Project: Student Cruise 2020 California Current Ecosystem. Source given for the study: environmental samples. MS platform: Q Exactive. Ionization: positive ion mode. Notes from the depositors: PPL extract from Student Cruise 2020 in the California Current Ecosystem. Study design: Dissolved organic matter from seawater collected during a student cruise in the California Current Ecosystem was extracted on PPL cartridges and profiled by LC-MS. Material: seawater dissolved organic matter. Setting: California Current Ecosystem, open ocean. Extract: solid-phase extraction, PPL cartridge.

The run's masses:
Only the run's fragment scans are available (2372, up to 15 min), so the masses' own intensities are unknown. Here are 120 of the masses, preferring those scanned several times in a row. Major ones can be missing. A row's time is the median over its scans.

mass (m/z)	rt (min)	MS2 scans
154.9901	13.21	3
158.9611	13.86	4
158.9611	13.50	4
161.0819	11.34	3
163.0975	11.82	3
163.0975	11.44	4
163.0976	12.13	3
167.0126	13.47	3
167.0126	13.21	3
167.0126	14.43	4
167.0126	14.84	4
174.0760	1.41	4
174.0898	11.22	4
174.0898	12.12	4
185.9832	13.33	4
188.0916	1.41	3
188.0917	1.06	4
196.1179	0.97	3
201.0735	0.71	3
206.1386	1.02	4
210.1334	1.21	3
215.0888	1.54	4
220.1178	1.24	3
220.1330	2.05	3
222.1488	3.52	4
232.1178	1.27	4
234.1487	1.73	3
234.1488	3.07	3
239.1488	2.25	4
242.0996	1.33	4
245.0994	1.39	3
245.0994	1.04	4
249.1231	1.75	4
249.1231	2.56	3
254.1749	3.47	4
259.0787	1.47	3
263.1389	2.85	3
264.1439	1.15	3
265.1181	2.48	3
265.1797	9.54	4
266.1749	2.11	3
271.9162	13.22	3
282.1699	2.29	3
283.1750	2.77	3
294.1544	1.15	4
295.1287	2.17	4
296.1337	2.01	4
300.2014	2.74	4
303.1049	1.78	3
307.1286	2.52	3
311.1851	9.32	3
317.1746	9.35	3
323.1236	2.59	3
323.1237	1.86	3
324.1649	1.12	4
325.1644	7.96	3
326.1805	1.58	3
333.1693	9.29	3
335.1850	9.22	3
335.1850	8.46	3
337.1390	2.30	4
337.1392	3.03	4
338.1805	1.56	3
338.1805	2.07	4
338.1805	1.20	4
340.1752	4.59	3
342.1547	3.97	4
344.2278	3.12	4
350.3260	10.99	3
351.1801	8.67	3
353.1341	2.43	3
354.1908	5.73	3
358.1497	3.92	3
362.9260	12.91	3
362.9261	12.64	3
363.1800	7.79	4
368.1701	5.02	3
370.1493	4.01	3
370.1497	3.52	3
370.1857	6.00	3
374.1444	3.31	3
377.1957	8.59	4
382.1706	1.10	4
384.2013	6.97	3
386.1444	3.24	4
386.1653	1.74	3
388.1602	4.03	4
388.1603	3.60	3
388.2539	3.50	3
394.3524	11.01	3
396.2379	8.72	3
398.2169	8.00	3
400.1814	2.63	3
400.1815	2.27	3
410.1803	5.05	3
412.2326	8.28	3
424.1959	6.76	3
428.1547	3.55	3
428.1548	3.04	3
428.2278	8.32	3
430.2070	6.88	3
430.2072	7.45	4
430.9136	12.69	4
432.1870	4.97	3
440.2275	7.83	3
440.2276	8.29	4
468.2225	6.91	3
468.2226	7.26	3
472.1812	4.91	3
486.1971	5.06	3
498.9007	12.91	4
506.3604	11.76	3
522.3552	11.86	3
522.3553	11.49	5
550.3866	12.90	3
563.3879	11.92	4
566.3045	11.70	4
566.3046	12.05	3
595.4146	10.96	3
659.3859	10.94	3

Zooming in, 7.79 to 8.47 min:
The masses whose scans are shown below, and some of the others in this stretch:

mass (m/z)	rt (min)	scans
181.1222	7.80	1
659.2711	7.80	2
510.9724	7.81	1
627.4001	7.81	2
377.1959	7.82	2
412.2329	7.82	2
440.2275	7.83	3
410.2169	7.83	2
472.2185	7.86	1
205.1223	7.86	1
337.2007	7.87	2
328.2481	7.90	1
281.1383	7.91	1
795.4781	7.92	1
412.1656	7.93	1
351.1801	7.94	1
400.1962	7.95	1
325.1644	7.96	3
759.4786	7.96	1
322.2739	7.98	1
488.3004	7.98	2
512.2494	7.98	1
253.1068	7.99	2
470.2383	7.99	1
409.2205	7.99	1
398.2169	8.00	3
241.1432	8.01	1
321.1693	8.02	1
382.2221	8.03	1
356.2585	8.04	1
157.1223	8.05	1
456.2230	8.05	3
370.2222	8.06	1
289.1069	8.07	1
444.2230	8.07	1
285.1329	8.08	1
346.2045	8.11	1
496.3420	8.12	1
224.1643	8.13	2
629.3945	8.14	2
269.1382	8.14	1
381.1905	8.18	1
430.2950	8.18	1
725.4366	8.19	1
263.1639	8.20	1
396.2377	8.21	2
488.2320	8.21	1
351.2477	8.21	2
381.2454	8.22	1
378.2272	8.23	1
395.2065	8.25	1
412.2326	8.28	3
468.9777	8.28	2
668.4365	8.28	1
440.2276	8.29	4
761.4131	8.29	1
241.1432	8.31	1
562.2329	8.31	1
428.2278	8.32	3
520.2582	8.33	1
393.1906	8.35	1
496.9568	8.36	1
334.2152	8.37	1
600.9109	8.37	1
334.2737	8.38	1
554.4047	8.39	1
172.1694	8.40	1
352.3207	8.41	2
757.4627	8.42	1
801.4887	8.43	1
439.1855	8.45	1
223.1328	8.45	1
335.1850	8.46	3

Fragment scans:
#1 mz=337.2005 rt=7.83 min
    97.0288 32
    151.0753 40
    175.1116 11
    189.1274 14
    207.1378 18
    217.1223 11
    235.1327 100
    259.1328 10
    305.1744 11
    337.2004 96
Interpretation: Ion formula C19H29O5+; adduct and structure open.
Annotated peaks: 337.2004 C19H29O5+ (precursor) | 259.1328 C16H19O3+ | 235.1327 C14H19O3+ | 217.1223 C14H17O2+ | 207.1378 C13H19O2+ | 189.1274 C13H17O+ | 175.1116 C12H15O+ | 151.0753 C9H11O2+ | 97.0288 C5H5O2+

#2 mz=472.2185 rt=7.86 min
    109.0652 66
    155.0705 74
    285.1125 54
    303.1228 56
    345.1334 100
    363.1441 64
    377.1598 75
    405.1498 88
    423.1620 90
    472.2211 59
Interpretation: Likely formula C22H30O10 ([M+NH4]+, ion C22H34NO10+).
Annotated peaks: 472.2211 C22H34NO10+ (precursor) | 377.1598 C20H25O7+ | 363.1441 C19H23O7+ | 345.1334 C19H21O6+ | 155.0705 C8H11O3+ | 109.0652 C7H9O+

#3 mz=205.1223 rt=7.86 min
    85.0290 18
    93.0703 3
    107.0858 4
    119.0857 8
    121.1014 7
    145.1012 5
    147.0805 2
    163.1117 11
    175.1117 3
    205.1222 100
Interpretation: Ion formula C13H17O2+; adduct and structure open.
Annotated peaks: 205.1222 C13H17O2+ (precursor) | 175.1117 C12H15O+ (loss of CH2O) | 163.1117 C11H15O+ (loss of C2H2O) | 147.0805 C10H11O+ (loss of C3H6O) | 145.1012 C11H13+ (loss of C2H4O2) | 121.1014 C9H13+ (loss of C4H4O2) | 119.0857 C9H11+ (loss of C4H6O2) | 107.0858 C8H11+ (loss of C5H6O2) | 93.0703 C7H9+ | 85.0290 C4H5O2+

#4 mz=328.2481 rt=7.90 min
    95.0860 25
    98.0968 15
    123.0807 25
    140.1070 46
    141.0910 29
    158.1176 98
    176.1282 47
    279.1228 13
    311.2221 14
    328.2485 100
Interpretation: Ion formula C18H34NO4+; adduct and structure open.
Annotated peaks: 328.2485 C18H34NO4+ (precursor) | 311.2221 C18H31O4+ (loss of NH3) | 176.1282 C8H18NO3+ | 158.1176 C8H16NO2+ | 141.0910 C8H13O2+ | 140.1070 C8H14NO+ | 123.0807 C8H11O+ | 98.0968 C6H12N+ | 95.0860 C7H11+

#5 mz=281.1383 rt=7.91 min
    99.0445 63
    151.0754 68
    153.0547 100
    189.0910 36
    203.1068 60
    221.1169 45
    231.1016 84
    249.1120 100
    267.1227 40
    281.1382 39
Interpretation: Likely formula C15H20O5 ([M+H]+, ion C15H21O5+).
Annotated peaks: 281.1382 C15H21O5+ (precursor) | 267.1227 C14H19O5+ (loss of CH2) | 249.1120 C14H17O4+ (loss of CH4O) | 231.1016 C14H15O3+ | 221.1169 C13H17O3+ (loss of C2H4O2) | 203.1068 C13H15O2+ (loss of C2H6O3) | 189.0910 C12H13O2+ (loss of C3H8O3) | 153.0547 C8H9O3+ | 151.0754 C9H11O2+ | 99.0445 C5H7O2+

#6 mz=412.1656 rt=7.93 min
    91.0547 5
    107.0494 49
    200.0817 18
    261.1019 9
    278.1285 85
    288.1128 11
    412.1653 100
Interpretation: [M+H]+, C25H21N3O3, OC(Cc1ccc(O)cc1)=Nc1ncc(-c2ccc(O)cc2)nc1Cc1ccccc1, Coelenteramide [level 2].
Annotated peaks: 412.1653 C25H22N3O3+ (precursor) | 200.0817 C11H10N3O+ | 107.0494 C7H7O+ hydroxybenzyl | 91.0547 C7H7+ benzyl/tropylium

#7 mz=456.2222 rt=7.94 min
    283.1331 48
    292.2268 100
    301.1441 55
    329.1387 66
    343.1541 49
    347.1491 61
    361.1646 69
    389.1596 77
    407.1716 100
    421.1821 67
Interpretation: Ion formula C22H34NO9+; adduct and structure open.
Annotated peaks: 407.1716 C21H27O8+ | 389.1596 C21H25O7+ | 361.1646 C20H25O6+ | 347.1491 C19H23O6+ | 343.1541 C20H23O5+ | 329.1387 C19H21O5+

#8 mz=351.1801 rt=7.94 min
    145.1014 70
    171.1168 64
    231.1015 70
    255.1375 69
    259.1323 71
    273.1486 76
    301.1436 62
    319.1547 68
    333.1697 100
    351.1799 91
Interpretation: Likely formula C19H26O6 ([M+H]+, ion C19H27O6+).
Annotated peaks: 351.1799 C19H27O6+ (precursor) | 333.1697 C19H25O5+ (loss of H2O) | 319.1547 C18H23O5+ (loss of CH4O) | 301.1436 C18H21O4+ | 273.1486 C17H21O3+ (loss of C2H6O3) | 231.1015 C14H15O3+ | 171.1168 C13H15+ | 145.1014 C11H13+

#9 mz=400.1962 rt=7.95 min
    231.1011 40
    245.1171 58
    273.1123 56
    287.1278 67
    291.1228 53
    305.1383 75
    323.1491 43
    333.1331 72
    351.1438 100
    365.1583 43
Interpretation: Likely formula C19H26O8 ([M+NH4]+, ion C19H30NO8+).
Annotated peaks: 351.1438 C18H23O7+ | 333.1331 C18H21O6+ | 323.1491 C17H23O6+ (loss of C2H7NO2) | 305.1383 C17H21O5+ | 291.1228 C16H19O5+ | 287.1278 C17H19O4+ | 273.1123 C16H17O4+

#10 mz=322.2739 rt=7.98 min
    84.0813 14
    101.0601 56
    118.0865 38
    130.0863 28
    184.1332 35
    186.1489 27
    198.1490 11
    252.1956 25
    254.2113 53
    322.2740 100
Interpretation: Likely formula C20H35NO2 ([M+H]+, ion C20H36NO2+).
Annotated peaks: 322.2740 C20H36NO2+ (precursor) | 254.2113 C15H28NO2+ (loss of C5H8) | 252.1956 C15H26NO2+ (loss of C5H10) | 198.1490 C11H20NO2+ | 186.1489 C10H20NO2+ | 184.1332 C10H18NO2+ | 130.0863 C6H12NO2+ | 118.0865 C5H12NO2+ | 101.0601 C5H9O2+ | 84.0813 C5H10N+

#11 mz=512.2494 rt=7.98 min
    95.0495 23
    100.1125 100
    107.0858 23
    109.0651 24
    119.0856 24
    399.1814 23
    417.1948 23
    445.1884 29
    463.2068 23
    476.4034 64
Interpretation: Best ion formula, uncertain: C25H38NO10+. This scan alone may not settle the call.
Annotated peaks: 445.1884 C24H29O8+ | 399.1814 C23H27O6+ | 119.0856 C9H11+ | 109.0651 C7H9O+ | 107.0858 C8H11+ | 95.0495 C6H7O+

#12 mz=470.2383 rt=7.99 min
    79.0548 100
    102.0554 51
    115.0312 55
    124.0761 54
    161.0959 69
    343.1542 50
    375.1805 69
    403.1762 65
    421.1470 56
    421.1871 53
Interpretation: Ion formula C23H36NO9+; adduct and structure open.
Annotated peaks: 421.1871 C22H29O8+ | 403.1762 C22H27O7+ | 375.1805 C21H27O6+ | 343.1542 C20H23O5+ | 161.0959 C11H13O+ | 79.0548 C6H7+

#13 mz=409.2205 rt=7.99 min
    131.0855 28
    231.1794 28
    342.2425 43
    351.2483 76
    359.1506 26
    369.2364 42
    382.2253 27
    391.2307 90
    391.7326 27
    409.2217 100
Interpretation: Small ions: 131.0855 C10H11+.

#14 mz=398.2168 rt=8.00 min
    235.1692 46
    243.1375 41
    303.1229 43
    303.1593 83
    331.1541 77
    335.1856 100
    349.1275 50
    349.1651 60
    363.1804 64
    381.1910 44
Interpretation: Likely formula C20H28O7 ([M+NH4]+, ion C20H32NO7+).
Annotated peaks: 381.1910 C20H29O7+ (loss of NH3) | 363.1804 C20H27O6+ (loss of H2O + NH3) | 349.1651 C19H25O6+ | 335.1856 C19H27O5+ (loss of CH5NO2) | 331.1541 C19H23O5+ | 303.1593 C18H23O4+ | 303.1229 C17H19O5+ | 235.1692 C15H23O2+

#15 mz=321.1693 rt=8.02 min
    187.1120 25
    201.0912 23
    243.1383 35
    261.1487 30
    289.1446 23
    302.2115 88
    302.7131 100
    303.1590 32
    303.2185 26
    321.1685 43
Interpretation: Likely formula C18H24O5 ([M+H]+, ion C18H25O5+).
Annotated peaks: 321.1685 C18H25O5+ (precursor) | 303.1590 C18H23O4+ (loss of H2O) | 289.1446 C17H21O4+ (loss of CH4O) | 261.1487 C16H21O3+ (loss of C2H4O2) | 243.1383 C16H19O2+ (loss of C2H6O3) | 201.0912 C13H13O2+ | 187.1120 C13H15O+

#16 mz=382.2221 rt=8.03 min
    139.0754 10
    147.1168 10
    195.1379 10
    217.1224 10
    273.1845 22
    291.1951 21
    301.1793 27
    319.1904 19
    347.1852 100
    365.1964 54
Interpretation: Likely formula C20H28O6 ([M+NH4]+, ion C20H32NO6+).
Annotated peaks: 365.1964 C20H29O6+ (loss of NH3) | 347.1852 C20H27O5+ (loss of H2O + NH3) | 319.1904 C19H27O4+ (loss of CH5NO2) | 217.1224 C14H17O2+ | 195.1379 C12H19O2+ | 147.1168 C11H15+ | 139.0754 C8H11O2+

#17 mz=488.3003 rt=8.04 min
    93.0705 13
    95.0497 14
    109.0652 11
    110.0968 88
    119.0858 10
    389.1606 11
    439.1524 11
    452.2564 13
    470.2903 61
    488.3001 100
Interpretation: Ion formula C28H42NO6+; adduct and structure open.
Annotated peaks: 488.3001 C28H42NO6+ (precursor) | 470.2903 C28H40NO5+ (loss of H2O) | 452.2564 C28H36O5+• | 119.0858 C9H11+ | 110.0968 C7H12N+ | 109.0652 C7H9O+ | 95.0497 C6H7O+ | 93.0705 C7H9+

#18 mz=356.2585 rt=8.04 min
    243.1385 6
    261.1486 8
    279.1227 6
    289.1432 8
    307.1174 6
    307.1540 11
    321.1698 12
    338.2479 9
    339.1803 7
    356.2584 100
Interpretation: Best ion formula, uncertain: C23H34NO2+.

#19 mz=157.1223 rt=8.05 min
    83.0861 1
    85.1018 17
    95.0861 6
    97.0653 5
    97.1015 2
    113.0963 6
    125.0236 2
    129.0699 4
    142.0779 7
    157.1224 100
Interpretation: Ion formula C9H17O2+; adduct and structure open.
Annotated peaks: 157.1224 C9H17O2+ (precursor) | 113.0963 C7H13O+ (loss of C2H4O) | 97.1015 C7H13+ (loss of C2H4O2) | 97.0653 C6H9O+ (loss of C3H8O) | 95.0861 C7H11+ (loss of C2H6O2) | 85.1018 C6H13+ (loss of C3H4O2) | 83.0861 C6H11+ (loss of C3H6O2)

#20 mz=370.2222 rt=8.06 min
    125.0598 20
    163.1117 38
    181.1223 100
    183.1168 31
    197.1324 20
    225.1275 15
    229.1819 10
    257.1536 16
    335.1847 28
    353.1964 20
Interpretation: Likely formula C19H28O6 ([M+NH4]+, ion C19H32NO6+).
Annotated peaks: 353.1964 C19H29O6+ (loss of NH3) | 257.1536 C17H21O2+ | 225.1275 C16H17O+ | 197.1324 C15H17+ | 183.1168 C14H15+ | 181.1223 C11H17O2+ | 163.1117 C11H15O+ | 125.0598 C7H9O2+

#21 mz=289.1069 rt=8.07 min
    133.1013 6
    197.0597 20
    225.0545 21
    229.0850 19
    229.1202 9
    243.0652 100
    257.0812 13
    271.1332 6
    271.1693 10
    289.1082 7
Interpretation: Likely formula C16H16O5 ([M+H]+, ion C16H17O5+).
Annotated peaks: 289.1082 C16H17O5+ (precursor) | 257.0812 C15H13O4+ (loss of CH4O) | 243.0652 C14H11O4+ (loss of C2H6O) | 225.0545 C14H9O3+ | 197.0597 C13H9O2+ (loss of C3H8O3) | 133.1013 C10H13+

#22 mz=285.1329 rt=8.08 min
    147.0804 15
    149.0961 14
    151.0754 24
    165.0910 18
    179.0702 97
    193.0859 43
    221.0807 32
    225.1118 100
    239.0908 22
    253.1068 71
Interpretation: Likely formula C14H20O6 ([M+H]+, ion C14H21O6+).
Annotated peaks: 221.0807 C12H13O4+ | 193.0859 C11H13O3+ (loss of C3H8O3) | 179.0702 C10H11O3+ | 165.0910 C10H13O2+ | 151.0754 C9H11O2+ | 149.0961 C10H13O+ | 147.0804 C10H11O+

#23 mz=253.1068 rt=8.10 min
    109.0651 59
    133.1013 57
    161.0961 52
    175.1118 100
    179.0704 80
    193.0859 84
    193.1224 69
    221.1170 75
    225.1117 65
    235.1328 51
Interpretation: Ion formula C13H17O5+; adduct and structure open.
Annotated peaks: 193.0859 C11H13O3+ (loss of C2H4O2) | 179.0704 C10H11O3+ (loss of C3H6O2) | 175.1118 C12H15O+ (loss of CH2O4) | 161.0961 C11H13O+ (loss of C2H4O4) | 133.1013 C10H13+ | 109.0651 C7H9O+

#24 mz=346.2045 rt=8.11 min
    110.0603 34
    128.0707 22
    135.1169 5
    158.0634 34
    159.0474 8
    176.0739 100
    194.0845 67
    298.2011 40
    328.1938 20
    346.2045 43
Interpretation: Best ion formula, uncertain: C17H32NO4S+.
Annotated peaks: 346.2045 C17H32NO4S+ (precursor) | 328.1938 C17H30NO3S+ (loss of H2O) | 298.2011 C16H28NO4+ (loss of CH4S) | 194.0845 C7H16NO3S+ | 176.0739 C7H14NO2S+ | 159.0474 C7H11O2S+ | 158.0634 C7H12NOS+ | 135.1169 C10H15+ | 128.0707 C6H10NO2+ | 110.0603 C6H8NO+

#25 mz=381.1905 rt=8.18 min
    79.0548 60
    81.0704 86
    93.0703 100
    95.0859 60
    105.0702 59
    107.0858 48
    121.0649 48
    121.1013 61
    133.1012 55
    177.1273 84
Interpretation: Best ion formula, uncertain: C20H29O7+.
Annotated peaks: 177.1273 C12H17O+ | 133.1012 C10H13+ | 121.1013 C9H13+ | 121.0649 C8H9O+ | 107.0858 C8H11+ | 105.0702 C8H9+ | 95.0859 C7H11+ | 93.0703 C7H9+ | 81.0704 C6H9+ | 79.0548 C6H7+

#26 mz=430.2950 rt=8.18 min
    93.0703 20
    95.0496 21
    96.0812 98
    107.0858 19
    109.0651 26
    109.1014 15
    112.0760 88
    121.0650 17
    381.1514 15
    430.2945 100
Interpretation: Ion formula C26H40NO4+; adduct and structure open.
Annotated peaks: 430.2945 C26H40NO4+ (precursor) | 121.0650 C8H9O+ | 112.0760 C6H10NO+ | 109.1014 C8H13+ | 109.0651 C7H9O+ | 107.0858 C8H11+ | 96.0812 C6H10N+ | 95.0496 C6H7O+ | 93.0703 C7H9+

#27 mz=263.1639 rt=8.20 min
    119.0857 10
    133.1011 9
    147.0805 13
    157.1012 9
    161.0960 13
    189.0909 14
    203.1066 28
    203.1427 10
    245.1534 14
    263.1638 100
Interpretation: Ion formula C16H23O3+; adduct and structure open.
Annotated peaks: 263.1638 C16H23O3+ (precursor) | 203.1427 C14H19O+ (loss of C2H4O2) | 203.1066 C13H15O2+ (loss of C3H8O) | 189.0909 C12H13O2+ (loss of C4H10O) | 161.0960 C11H13O+ | 157.1012 C12H13+ | 147.0805 C10H11O+ | 133.1011 C10H13+ | 119.0857 C9H11+

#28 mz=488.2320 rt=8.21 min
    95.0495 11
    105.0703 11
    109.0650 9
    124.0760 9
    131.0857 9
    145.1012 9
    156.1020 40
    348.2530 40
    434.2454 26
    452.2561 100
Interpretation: Mass differences fit HCl to 452.2561. Small ions: 145.1012 C11H13+, 131.0857 C10H11+, 124.0760 C7H10NO+, 109.0650 C7H9O+, 105.0703 C8H9+, 95.0495 C6H7O+.

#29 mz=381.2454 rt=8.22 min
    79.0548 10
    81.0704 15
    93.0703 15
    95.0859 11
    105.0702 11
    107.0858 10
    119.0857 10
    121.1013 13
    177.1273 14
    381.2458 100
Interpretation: Level 4: C22H37O3S+.
Annotated peaks: 381.2458 C22H37O3S+ (precursor) | 177.1273 C12H17O+ | 121.1013 C9H13+ | 119.0857 C9H11+ | 107.0858 C8H11+ | 105.0702 C8H9+ | 95.0859 C7H11+ | 93.0703 C7H9+ | 81.0704 C6H9+ | 79.0548 C6H7+

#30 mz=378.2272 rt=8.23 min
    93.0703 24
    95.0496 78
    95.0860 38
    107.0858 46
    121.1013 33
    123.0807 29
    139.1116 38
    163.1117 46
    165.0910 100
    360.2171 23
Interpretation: Ion formula C21H32NO5+; adduct and structure open.
Annotated peaks: 360.2171 C21H30NO4+ (loss of H2O) | 165.0910 C10H13O2+ | 163.1117 C11H15O+ | 139.1116 C9H15O+ | 123.0807 C8H11O+ | 121.1013 C9H13+ | 107.0858 C8H11+ | 95.0860 C7H11+ | 95.0496 C6H7O+ | 93.0703 C7H9+

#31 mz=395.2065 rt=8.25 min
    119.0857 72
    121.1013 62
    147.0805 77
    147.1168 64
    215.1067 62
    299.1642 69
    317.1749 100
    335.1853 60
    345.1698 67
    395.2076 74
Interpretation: Best ion formula, uncertain: C21H31O7+.
Annotated peaks: 395.2076 C21H31O7+ (precursor) | 345.1698 C20H25O5+ | 335.1853 C19H27O5+ (loss of C2H4O2) | 317.1749 C19H25O4+ (loss of C2H6O3) | 299.1642 C19H23O3+ | 215.1067 C14H15O2+ | 147.1168 C11H15+ | 147.0805 C10H11O+ | 121.1013 C9H13+ | 119.0857 C9H11+

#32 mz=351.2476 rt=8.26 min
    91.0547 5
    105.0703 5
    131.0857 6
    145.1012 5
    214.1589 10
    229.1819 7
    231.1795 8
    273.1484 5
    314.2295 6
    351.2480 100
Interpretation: Small ions: 145.1012 C11H13+, 131.0857 C10H11+, 105.0703 C8H9+, 91.0547 C7H7+. Possible markers: 91.0547 (benzyl or tropylium).

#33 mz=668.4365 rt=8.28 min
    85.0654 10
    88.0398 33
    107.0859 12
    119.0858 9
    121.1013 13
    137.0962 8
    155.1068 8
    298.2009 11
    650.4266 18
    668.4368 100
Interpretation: Ion formula C36H62NO10+; adduct and structure open.
Annotated peaks: 668.4368 C36H62NO10+ (precursor) | 650.4266 C36H60NO9+ (loss of H2O) | 155.1068 C9H15O2+ | 137.0962 C9H13O+ | 121.1013 C9H13+ | 119.0858 C9H11+ | 107.0859 C8H11+ | 88.0398 C3H6NO2+ | 85.0654 C5H9O+

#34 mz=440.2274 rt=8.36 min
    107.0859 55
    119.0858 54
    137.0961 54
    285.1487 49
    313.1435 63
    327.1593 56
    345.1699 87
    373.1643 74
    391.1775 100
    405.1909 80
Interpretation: Likely formula C22H30O8 ([M+NH4]+, ion C22H34NO8+).
Annotated peaks: 405.1909 C22H29O7+ (loss of H2O + NH3) | 391.1775 C21H27O7+ | 373.1643 C21H25O6+ | 345.1699 C20H25O5+ | 327.1593 C20H23O4+ | 313.1435 C19H21O4+ | 137.0961 C9H13O+ | 119.0858 C9H11+ | 107.0859 C8H11+

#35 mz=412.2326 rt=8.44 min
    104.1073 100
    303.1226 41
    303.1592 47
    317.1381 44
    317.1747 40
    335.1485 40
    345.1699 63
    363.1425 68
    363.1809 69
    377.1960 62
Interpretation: Ion formula C21H34NO7+; adduct and structure open.
Annotated peaks: 377.1960 C21H29O6+ (loss of H2O + NH3) | 363.1809 C20H27O6+ | 345.1699 C20H25O5+ | 317.1747 C19H25O4+ | 317.1381 C18H21O5+ | 303.1592 C18H23O4+

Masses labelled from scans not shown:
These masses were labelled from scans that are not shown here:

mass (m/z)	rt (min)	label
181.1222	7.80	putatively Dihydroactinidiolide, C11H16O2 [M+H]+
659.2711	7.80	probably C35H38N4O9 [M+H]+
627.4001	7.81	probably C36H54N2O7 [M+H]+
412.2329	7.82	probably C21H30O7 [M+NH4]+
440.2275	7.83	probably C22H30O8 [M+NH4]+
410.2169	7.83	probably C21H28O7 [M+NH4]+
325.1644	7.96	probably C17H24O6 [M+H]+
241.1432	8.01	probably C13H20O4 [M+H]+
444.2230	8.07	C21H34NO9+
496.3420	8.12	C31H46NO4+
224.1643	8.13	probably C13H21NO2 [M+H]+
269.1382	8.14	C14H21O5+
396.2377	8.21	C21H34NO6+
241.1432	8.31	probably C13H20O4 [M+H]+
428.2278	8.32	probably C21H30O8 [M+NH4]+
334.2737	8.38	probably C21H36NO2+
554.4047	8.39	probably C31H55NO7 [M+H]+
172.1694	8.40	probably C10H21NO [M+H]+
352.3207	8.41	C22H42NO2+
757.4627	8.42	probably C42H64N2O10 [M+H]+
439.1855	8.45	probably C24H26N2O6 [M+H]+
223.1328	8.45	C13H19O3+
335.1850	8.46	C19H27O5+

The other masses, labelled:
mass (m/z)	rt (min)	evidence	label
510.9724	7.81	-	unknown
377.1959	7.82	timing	probably [M+H-H2O]+ of the molecule that gives 412.2329 (C21H30O7)
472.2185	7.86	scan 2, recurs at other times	probably C22H30O10 [M+NH4]+ (perhaps background, or a peak's tail)
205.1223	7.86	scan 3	C13H17O2+
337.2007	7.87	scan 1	C19H29O5+
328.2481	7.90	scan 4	C18H34NO4+
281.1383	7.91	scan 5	probably C15H20O5 [M+H]+
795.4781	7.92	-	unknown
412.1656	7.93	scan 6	putatively Coelenteramide, C25H21N3O3 [M+H]+
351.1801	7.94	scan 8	probably C19H26O6 [M+H]+
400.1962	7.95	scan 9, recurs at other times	probably C19H26O8 [M+NH4]+ (perhaps background, or a peak's tail)
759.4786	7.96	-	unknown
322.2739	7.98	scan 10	probably C20H35NO2 [M+H]+
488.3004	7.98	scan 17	C28H42NO6+
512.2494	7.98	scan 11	tentatively C25H38NO10+
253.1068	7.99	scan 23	C13H17O5+
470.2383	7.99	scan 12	C23H36NO9+
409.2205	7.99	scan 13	unknown
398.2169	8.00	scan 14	probably C20H28O7 [M+NH4]+
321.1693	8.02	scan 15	probably C18H24O5 [M+H]+
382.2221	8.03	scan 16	probably C20H28O6 [M+NH4]+
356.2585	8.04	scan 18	tentatively C23H34NO2+
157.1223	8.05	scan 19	C9H17O2+
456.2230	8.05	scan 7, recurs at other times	C22H34NO9+ (perhaps background, or a peak's tail)
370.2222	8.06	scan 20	probably C19H28O6 [M+NH4]+
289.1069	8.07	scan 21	probably C16H16O5 [M+H]+
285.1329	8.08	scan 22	probably C14H20O6 [M+H]+
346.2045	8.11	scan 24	tentatively C17H32NO4S+
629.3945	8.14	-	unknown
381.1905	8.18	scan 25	tentatively C20H29O7+
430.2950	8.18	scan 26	C26H40NO4+
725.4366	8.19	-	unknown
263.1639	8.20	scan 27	C16H23O3+
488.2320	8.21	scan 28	unknown
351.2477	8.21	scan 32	unknown
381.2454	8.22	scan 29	C22H37O3S+
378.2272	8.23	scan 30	C21H32NO5+
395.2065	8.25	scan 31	tentatively C21H31O7+
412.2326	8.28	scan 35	C21H34NO7+
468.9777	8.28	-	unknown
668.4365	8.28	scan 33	C36H62NO10+
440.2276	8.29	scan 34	probably C22H30O8 [M+NH4]+
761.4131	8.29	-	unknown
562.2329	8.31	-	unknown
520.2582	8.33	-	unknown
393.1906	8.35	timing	probably [M+H-H2O]+ of the molecule that gives 428.2278 (C21H30O8)
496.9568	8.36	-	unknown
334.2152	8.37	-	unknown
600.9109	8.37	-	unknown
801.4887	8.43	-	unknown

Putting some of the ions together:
- At 7.82 min, 2 masses probably come from one molecule, C21H30O7: 412.2329 [M+NH4]+ and 377.1959 [M+H-H2O]+.
- At 8.32 min, 2 masses probably come from one molecule, C21H30O8: 428.2278 [M+NH4]+ and 393.1906 [M+H-H2O]+.